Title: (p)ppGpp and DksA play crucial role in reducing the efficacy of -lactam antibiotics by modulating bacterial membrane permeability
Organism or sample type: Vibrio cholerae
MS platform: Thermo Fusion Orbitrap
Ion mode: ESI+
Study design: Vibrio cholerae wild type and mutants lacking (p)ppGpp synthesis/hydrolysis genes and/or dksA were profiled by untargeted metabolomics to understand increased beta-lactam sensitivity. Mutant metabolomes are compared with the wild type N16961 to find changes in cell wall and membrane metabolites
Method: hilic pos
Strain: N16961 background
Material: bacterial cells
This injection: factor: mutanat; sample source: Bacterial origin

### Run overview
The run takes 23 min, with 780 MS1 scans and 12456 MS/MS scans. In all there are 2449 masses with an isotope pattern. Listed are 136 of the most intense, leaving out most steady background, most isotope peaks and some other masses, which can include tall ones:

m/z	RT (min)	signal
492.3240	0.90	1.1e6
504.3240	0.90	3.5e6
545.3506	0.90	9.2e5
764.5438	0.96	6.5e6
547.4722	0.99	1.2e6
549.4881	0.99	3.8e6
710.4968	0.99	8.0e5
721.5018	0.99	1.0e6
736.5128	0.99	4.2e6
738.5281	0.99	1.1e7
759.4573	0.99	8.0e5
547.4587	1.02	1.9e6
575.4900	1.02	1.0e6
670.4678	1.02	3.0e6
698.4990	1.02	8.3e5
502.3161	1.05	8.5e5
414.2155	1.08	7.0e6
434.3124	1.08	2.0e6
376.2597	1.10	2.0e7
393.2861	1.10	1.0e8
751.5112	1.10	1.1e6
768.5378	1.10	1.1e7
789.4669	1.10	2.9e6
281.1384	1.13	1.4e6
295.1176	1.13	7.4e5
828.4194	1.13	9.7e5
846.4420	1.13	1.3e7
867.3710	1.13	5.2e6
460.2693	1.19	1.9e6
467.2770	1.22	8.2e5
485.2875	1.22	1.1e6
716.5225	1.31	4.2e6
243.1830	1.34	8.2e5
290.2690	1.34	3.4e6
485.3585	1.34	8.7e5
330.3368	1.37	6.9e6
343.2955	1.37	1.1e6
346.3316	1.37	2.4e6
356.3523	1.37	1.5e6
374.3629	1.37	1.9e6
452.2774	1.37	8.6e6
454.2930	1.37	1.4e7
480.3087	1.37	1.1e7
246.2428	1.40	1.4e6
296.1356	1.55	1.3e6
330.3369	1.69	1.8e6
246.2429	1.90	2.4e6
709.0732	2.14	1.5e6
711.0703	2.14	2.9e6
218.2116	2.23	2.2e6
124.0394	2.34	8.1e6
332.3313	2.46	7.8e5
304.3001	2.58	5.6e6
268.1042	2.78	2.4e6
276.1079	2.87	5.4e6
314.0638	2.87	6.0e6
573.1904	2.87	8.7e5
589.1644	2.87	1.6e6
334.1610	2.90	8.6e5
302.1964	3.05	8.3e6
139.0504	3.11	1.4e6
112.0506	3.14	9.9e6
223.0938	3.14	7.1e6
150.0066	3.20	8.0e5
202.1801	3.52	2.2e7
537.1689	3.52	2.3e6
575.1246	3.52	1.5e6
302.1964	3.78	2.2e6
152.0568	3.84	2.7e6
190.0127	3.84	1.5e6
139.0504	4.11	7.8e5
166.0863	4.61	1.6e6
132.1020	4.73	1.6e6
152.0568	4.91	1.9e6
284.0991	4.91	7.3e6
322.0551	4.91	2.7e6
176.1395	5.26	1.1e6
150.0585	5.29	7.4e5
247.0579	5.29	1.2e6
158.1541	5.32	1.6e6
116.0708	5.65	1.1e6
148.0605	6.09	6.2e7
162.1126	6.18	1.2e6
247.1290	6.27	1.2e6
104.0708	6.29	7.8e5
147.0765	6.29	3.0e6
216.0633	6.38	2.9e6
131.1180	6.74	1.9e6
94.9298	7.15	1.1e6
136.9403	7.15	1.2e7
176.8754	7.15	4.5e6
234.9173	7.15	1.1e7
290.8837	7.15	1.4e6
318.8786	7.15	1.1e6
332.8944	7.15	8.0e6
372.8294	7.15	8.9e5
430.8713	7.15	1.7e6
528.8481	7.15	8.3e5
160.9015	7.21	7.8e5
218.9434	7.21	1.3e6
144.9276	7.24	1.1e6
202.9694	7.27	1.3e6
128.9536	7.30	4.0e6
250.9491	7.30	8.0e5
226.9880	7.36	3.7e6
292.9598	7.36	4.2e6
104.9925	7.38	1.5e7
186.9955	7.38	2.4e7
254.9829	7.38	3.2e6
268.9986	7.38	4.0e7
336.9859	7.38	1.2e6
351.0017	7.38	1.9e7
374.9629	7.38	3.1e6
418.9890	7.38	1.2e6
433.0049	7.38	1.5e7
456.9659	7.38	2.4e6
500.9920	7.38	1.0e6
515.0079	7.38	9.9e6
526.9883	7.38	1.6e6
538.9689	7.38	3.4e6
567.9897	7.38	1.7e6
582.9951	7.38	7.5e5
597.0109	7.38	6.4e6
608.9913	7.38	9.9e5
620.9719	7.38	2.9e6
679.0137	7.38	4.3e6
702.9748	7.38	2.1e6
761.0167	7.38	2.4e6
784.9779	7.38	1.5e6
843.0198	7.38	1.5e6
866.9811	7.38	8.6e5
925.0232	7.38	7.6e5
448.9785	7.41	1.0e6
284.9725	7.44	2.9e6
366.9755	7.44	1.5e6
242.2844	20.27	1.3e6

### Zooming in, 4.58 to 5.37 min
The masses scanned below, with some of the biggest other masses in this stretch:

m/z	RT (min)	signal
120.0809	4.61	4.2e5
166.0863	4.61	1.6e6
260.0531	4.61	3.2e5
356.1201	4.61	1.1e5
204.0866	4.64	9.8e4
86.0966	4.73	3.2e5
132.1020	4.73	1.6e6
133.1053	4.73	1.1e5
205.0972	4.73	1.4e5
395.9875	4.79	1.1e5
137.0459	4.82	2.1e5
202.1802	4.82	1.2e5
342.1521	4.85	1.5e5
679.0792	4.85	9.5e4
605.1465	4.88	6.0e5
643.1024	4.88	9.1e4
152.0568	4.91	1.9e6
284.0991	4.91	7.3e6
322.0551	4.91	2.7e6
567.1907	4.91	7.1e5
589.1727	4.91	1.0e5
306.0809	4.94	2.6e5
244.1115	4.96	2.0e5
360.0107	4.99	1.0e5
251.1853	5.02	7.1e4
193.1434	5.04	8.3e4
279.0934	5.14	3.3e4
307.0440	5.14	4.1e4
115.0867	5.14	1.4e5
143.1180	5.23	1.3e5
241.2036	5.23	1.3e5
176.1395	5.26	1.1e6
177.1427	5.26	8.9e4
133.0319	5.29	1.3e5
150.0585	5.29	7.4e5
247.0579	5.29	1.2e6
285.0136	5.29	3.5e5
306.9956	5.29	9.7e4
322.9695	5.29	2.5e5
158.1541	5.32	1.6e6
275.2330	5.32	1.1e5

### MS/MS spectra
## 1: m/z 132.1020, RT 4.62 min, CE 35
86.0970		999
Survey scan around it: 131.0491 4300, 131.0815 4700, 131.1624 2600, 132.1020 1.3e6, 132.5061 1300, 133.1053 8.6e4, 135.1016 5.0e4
C6H14NO2+; most likely C6H13NO2 as [M+H]+. No structure assigned. Class: Carboxylic acids and derivatives. A better scan would help confirm this.
Peak assignments:
86.0970 C5H12N+ (loss of CH2O2)
Possible structures for C6H13NO2 [M+H]+ (probability):
42% Leucine, CC(C)CC(N)C(=O)O
11% Isoleucine, CCC(C)C(N)C(=O)O
3% Norleucine, CCCCC(N)C(=O)O
44% other

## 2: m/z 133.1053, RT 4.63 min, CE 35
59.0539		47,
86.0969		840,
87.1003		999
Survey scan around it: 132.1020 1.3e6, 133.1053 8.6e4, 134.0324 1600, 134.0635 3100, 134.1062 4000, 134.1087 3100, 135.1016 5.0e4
Composition C6H14NO2+; not identified further. The selected precursor is its M+1 isotope peak.

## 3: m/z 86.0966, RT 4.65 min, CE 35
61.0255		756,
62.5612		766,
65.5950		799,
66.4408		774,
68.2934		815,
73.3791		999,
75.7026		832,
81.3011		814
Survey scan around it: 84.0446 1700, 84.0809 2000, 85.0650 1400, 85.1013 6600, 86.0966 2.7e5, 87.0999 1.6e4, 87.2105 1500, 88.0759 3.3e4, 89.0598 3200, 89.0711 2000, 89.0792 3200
Comes out with scan 1, which has this ion among its fragments, so it may be a piece formed before the scan. From this scan alone: Composition C5H12N+; not identified further. Possibly formed in the source. Much of the strong signal is not assigned to this ion.

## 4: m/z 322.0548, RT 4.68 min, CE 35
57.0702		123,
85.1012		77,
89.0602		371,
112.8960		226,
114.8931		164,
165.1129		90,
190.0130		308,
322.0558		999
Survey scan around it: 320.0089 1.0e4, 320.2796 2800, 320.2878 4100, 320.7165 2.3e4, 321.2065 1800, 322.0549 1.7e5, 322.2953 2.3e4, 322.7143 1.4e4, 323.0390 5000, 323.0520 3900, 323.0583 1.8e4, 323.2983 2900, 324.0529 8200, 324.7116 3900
C10H13KN5O5+; most likely C10H13N5O5 as [M+K]+. No structure assigned. This ion alone may not settle the call.
Peak assignments:
57.0702 C4H9+
89.0602 C4H9O2+
190.0130 C5H5KN5O+
322.0558 C10H13KN5O5+ precursor

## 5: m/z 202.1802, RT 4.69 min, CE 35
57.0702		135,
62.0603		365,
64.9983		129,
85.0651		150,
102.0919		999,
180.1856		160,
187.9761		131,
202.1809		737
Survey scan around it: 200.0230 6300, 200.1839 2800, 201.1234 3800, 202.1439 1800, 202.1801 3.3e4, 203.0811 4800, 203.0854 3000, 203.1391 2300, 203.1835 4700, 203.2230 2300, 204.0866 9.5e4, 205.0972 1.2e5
[M+H]+ of C11H23NO2, probably 4-Hydroxy-1-(2-hydroxyethyl)-2,2,6,6-tetramethylpiperidine, CC1(C)CC(O)CC(C)(C)N1CCO. Class: Piperidines.
Peak assignments:
57.0702 C4H9+
62.0603 C2H8NO+
85.0651 C5H9O+
102.0919 C5H12NO+
202.1809 C11H24NO2+ precursor
Possible structures for C11H23NO2 [M+H]+ (probability):
76% 4-Hydroxy-1-(2-hydroxyethyl)-2,2,6,6-tetramethylpiperidine, CC1(C)CC(O)CC(C)(C)N1CCO
4% 1-(2-hydroxyethyl)-2,2,5,6-tetramethylpiperidin-4-ol, CC1C(O)CC(C)(C)N(CCO)C1C
4% 1-(2-hydroxyethyl)-2,2,5,5-tetramethylpiperidin-4-ol, CC1(C)CN(CCO)C(C)(C)CC1O
16% other

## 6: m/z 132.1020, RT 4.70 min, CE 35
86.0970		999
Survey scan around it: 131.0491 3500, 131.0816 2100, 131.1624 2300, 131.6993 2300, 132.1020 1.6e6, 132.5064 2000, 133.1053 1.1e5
C6H14NO2+; most likely C6H13NO2 as [M+H]+. No structure assigned. Class: Carboxylic acids and derivatives. A better scan would help confirm this.
Peak assignments:
86.0970 C5H12N+ (loss of CH2O2)
Possible structures for C6H13NO2 [M+H]+ (probability):
28% Leucine, CC(C)CC(N)C(=O)O
7% Isoleucine, CCC(C)C(N)C(=O)O
4% Norleucine, CCCCC(N)C(=O)O
61% other

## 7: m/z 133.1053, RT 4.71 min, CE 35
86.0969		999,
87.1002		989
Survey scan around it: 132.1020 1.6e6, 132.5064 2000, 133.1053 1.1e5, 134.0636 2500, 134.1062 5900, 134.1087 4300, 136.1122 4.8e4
C6H14NO2+; most likely C6H13NO2 as [M+H]+. No structure assigned. Class: Carboxylic acids and derivatives. The selected precursor is its M+1 isotope peak.

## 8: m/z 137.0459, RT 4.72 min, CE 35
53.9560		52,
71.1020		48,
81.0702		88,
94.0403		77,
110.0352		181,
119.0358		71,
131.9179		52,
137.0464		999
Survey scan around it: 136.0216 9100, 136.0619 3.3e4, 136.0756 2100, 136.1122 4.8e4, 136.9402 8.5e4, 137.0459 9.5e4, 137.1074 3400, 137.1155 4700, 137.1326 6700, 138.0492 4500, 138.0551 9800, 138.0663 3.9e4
Tentatively Hypoxanthine, Oc1ncnc2nc[nH]c12 (C5H4N4O, [M+H]+). Class: Imidazopyrimidines. The spectrum may be mixed.
Peak assignments:
94.0403 C4H4N3+ (loss of HNCO)
110.0352 C4H4N3O+ (loss of HCN)
119.0358 C5H3N4+ (loss of H2O)
137.0464 C5H5N4O+ precursor
Possible structures for C5H4N4O [M+H]+ (probability):
65% Hypoxanthine, Oc1ncnc2nc[nH]c12
7% Allopurinol, Oc1ncnc2n[nH]cc12
28% other

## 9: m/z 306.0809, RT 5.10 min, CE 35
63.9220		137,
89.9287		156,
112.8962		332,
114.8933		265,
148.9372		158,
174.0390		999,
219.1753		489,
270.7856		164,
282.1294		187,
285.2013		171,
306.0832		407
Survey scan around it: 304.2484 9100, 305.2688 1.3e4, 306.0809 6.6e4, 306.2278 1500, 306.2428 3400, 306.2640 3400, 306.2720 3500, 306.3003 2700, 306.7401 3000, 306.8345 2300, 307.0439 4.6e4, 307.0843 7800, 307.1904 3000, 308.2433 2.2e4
This mass peaks at the same time as that of scan 4, and together they fit one molecule, C10H13N5O5, as [M+K]+ there and [M+Na]+ here. The ion is then C10H13N5NaO5+.

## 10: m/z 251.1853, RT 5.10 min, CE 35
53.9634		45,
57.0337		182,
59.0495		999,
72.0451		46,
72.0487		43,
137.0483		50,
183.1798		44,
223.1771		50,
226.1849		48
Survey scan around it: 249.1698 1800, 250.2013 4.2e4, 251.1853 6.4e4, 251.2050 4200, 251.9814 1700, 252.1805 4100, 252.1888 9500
Tentatively Tetrapropylene glycol, CC(O)COC(C)COC(C)COC(C)CO (C12H26O5, [M+H]+). Class: Organooxygen compounds.
Peak assignments:
57.0337 C3H5O+
59.0495 C3H7O+
Possible structures for C12H26O5 [M+H]+ (probability):
65% Tetrapropylene glycol, CC(O)COC(C)COC(C)COC(C)CO
4% CC(O)COC(C)COCC(C)OCC(C)O
31% other

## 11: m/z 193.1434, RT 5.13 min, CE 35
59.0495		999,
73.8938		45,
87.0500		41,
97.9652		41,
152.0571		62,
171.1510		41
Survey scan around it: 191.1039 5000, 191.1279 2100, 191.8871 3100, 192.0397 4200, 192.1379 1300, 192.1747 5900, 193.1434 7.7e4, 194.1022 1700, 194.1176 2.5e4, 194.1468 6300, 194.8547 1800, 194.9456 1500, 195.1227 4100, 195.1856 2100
Ion formula probably C9H21O4+.
Peak assignments:
59.0495 C3H7O+

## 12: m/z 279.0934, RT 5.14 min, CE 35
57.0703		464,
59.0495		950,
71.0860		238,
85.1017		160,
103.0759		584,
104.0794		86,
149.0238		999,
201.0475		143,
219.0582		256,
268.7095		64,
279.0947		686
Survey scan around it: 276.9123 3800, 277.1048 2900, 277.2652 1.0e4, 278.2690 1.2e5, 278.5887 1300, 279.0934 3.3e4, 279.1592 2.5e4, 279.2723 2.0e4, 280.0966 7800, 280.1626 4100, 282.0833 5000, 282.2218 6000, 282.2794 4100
Ion formula probably C18H16OP+. The spectrum may be mixed.

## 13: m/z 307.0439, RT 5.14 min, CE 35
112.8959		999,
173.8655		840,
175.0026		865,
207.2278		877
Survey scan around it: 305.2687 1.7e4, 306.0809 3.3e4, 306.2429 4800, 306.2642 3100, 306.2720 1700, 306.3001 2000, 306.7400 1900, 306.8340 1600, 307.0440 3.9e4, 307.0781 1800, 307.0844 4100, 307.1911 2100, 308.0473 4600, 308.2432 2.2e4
Composition C10H12KN4O5+; not identified further. This ion alone may not settle the call. Much of the strong signal is not assigned to this ion.

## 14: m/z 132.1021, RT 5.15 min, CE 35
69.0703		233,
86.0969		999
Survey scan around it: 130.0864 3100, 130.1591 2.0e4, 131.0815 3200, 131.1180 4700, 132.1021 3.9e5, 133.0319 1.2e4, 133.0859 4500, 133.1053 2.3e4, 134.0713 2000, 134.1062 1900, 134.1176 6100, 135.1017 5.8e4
[M+H]+ of C6H13NO2; probably Isoleucine, CCC(C)C(N)C(=O)O or a near isomer. Class: Carboxylic acids and derivatives.
Peak assignments:
69.0703 C5H9+ (loss of CH5NO2)
86.0969 C5H12N+ (loss of CH2O2)

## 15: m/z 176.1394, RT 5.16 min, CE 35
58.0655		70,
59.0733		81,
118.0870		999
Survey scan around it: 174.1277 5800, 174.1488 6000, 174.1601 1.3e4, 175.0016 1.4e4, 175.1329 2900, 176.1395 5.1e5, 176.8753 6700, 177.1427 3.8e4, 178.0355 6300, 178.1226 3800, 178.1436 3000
Ion formula probably C7H18N3O2+.
Peak assignments:
58.0655 C3H8N+
118.0870 C5H12NO2+ (loss of C2H6N2)

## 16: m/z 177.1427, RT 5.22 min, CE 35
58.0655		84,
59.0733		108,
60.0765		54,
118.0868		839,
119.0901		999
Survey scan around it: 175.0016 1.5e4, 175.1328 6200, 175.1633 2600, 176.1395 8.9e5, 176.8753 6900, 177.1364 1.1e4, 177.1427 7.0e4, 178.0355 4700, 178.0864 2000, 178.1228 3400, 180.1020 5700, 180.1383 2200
Ion formula probably C7H18N3O2+. The selected precursor is its M+1 isotope peak.

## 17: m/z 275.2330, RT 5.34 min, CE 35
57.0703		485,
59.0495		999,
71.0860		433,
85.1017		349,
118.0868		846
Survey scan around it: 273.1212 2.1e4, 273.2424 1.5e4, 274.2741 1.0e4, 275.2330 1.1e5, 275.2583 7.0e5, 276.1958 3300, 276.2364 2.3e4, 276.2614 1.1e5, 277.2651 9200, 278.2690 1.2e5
Candidate ion formulas, none certain: C14H31N2O3+ 0.91. The first would be C14H30N2O3 as [M+H]+. Under C14H31N2O3+: assigned ions: 118.0868 C5H12NO2+, 85.1017 C6H13+, 71.0860 C5H11+, 59.0495 C3H7O+, 57.0703 C4H9+. The spectrum may be mixed.

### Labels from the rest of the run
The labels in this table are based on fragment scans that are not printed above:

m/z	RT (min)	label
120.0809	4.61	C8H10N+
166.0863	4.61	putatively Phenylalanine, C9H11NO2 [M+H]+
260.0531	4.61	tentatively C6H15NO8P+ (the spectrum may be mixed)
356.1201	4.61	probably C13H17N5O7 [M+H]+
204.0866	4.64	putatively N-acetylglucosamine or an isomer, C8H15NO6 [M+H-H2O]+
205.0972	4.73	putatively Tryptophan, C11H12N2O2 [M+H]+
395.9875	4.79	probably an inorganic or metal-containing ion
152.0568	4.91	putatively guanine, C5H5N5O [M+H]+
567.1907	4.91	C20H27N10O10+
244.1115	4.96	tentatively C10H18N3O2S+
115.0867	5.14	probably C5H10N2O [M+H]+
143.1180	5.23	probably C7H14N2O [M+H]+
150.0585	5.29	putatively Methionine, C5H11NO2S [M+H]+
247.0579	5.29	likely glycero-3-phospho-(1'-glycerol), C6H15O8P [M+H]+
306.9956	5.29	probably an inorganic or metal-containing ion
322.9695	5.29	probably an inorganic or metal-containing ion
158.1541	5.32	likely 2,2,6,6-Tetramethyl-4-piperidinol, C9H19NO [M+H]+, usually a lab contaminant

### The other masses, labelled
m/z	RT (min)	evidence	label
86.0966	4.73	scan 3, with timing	C5H12N+, probably an in-source fragment of the molecule that gives 132.1020 (likely Isoleucine or an isomer)
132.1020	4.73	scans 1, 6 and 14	likely Isoleucine or an isomer, C6H13NO2 [M+H]+
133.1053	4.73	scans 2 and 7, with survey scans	probably an isotope peak of 132.1020
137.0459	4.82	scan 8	tentatively Hypoxanthine, C5H4N4O [M+H]+ (the spectrum may be mixed)
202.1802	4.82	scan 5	likely 4-Hydroxy-1-(2-hydroxyethyl)-2,2,6,6-tetramethylpiperidine, C11H23NO2 [M+H]+, usually a lab contaminant
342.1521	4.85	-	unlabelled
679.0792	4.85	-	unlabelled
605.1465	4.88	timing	probably [2M+K]+ of the molecule that gives 322.0551 (C10H13N5O5)
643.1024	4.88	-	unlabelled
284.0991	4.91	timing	probably [M+H]+ of the molecule that gives 322.0551 (C10H13N5O5)
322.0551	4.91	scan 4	probably C10H13N5O5 [M+K]+
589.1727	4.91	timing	probably [2M+Na]+ of the molecule that gives 322.0551 (C10H13N5O5)
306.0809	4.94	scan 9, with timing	probably [M+Na]+ of the molecule that gives 322.0551 (C10H13N5O5)
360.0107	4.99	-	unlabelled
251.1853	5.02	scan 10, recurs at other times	tentatively Tetrapropylene glycol, C12H26O5 [M+H]+, usually a lab contaminant (perhaps background, or a peak's tail)
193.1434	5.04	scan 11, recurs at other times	tentatively C9H21O4+ (perhaps background, or a peak's tail)
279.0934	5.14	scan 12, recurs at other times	tentatively C18H16OP+ (the spectrum may be mixed) (perhaps background, or a peak's tail)
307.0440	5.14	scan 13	probably C10H12KN4O5+ (the spectrum may be mixed)
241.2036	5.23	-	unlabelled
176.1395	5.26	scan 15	tentatively C7H18N3O2+
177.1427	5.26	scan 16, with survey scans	probably an isotope peak of 176.1395
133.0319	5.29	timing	probably [M+H-NH3]+ of the molecule that gives 150.0585 (putatively Methionine)
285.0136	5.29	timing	probably [M+K]+ of the molecule that gives 247.0579 (likely glycero-3-phospho-(1'-glycerol))
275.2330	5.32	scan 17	unlabelled

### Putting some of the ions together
- At 4.73 min, 2 masses probably come from one molecule, likely Isoleucine or an isomer (C6H13NO2): 132.1020 [M+H]+ and 86.0966 fragment.
- At 4.91 min, 5 masses probably come from one molecule, C10H13N5O5: 322.0551 [M+K]+, 284.0991 [M+H]+, 306.0809 [M+Na]+, 589.1727 [2M+Na]+ and 605.1465 [2M+K]+.
- At 5.29 min, 2 masses probably come from one molecule, likely glycero-3-phospho-(1'-glycerol) (C6H15O8P): 247.0579 [M+H]+ and 285.0136 [M+K]+.
- At 5.29 min, 2 masses probably come from one molecule, putatively Methionine (C5H11NO2S): 150.0585 [M+H]+ and 133.0319 [M+H-NH3]+.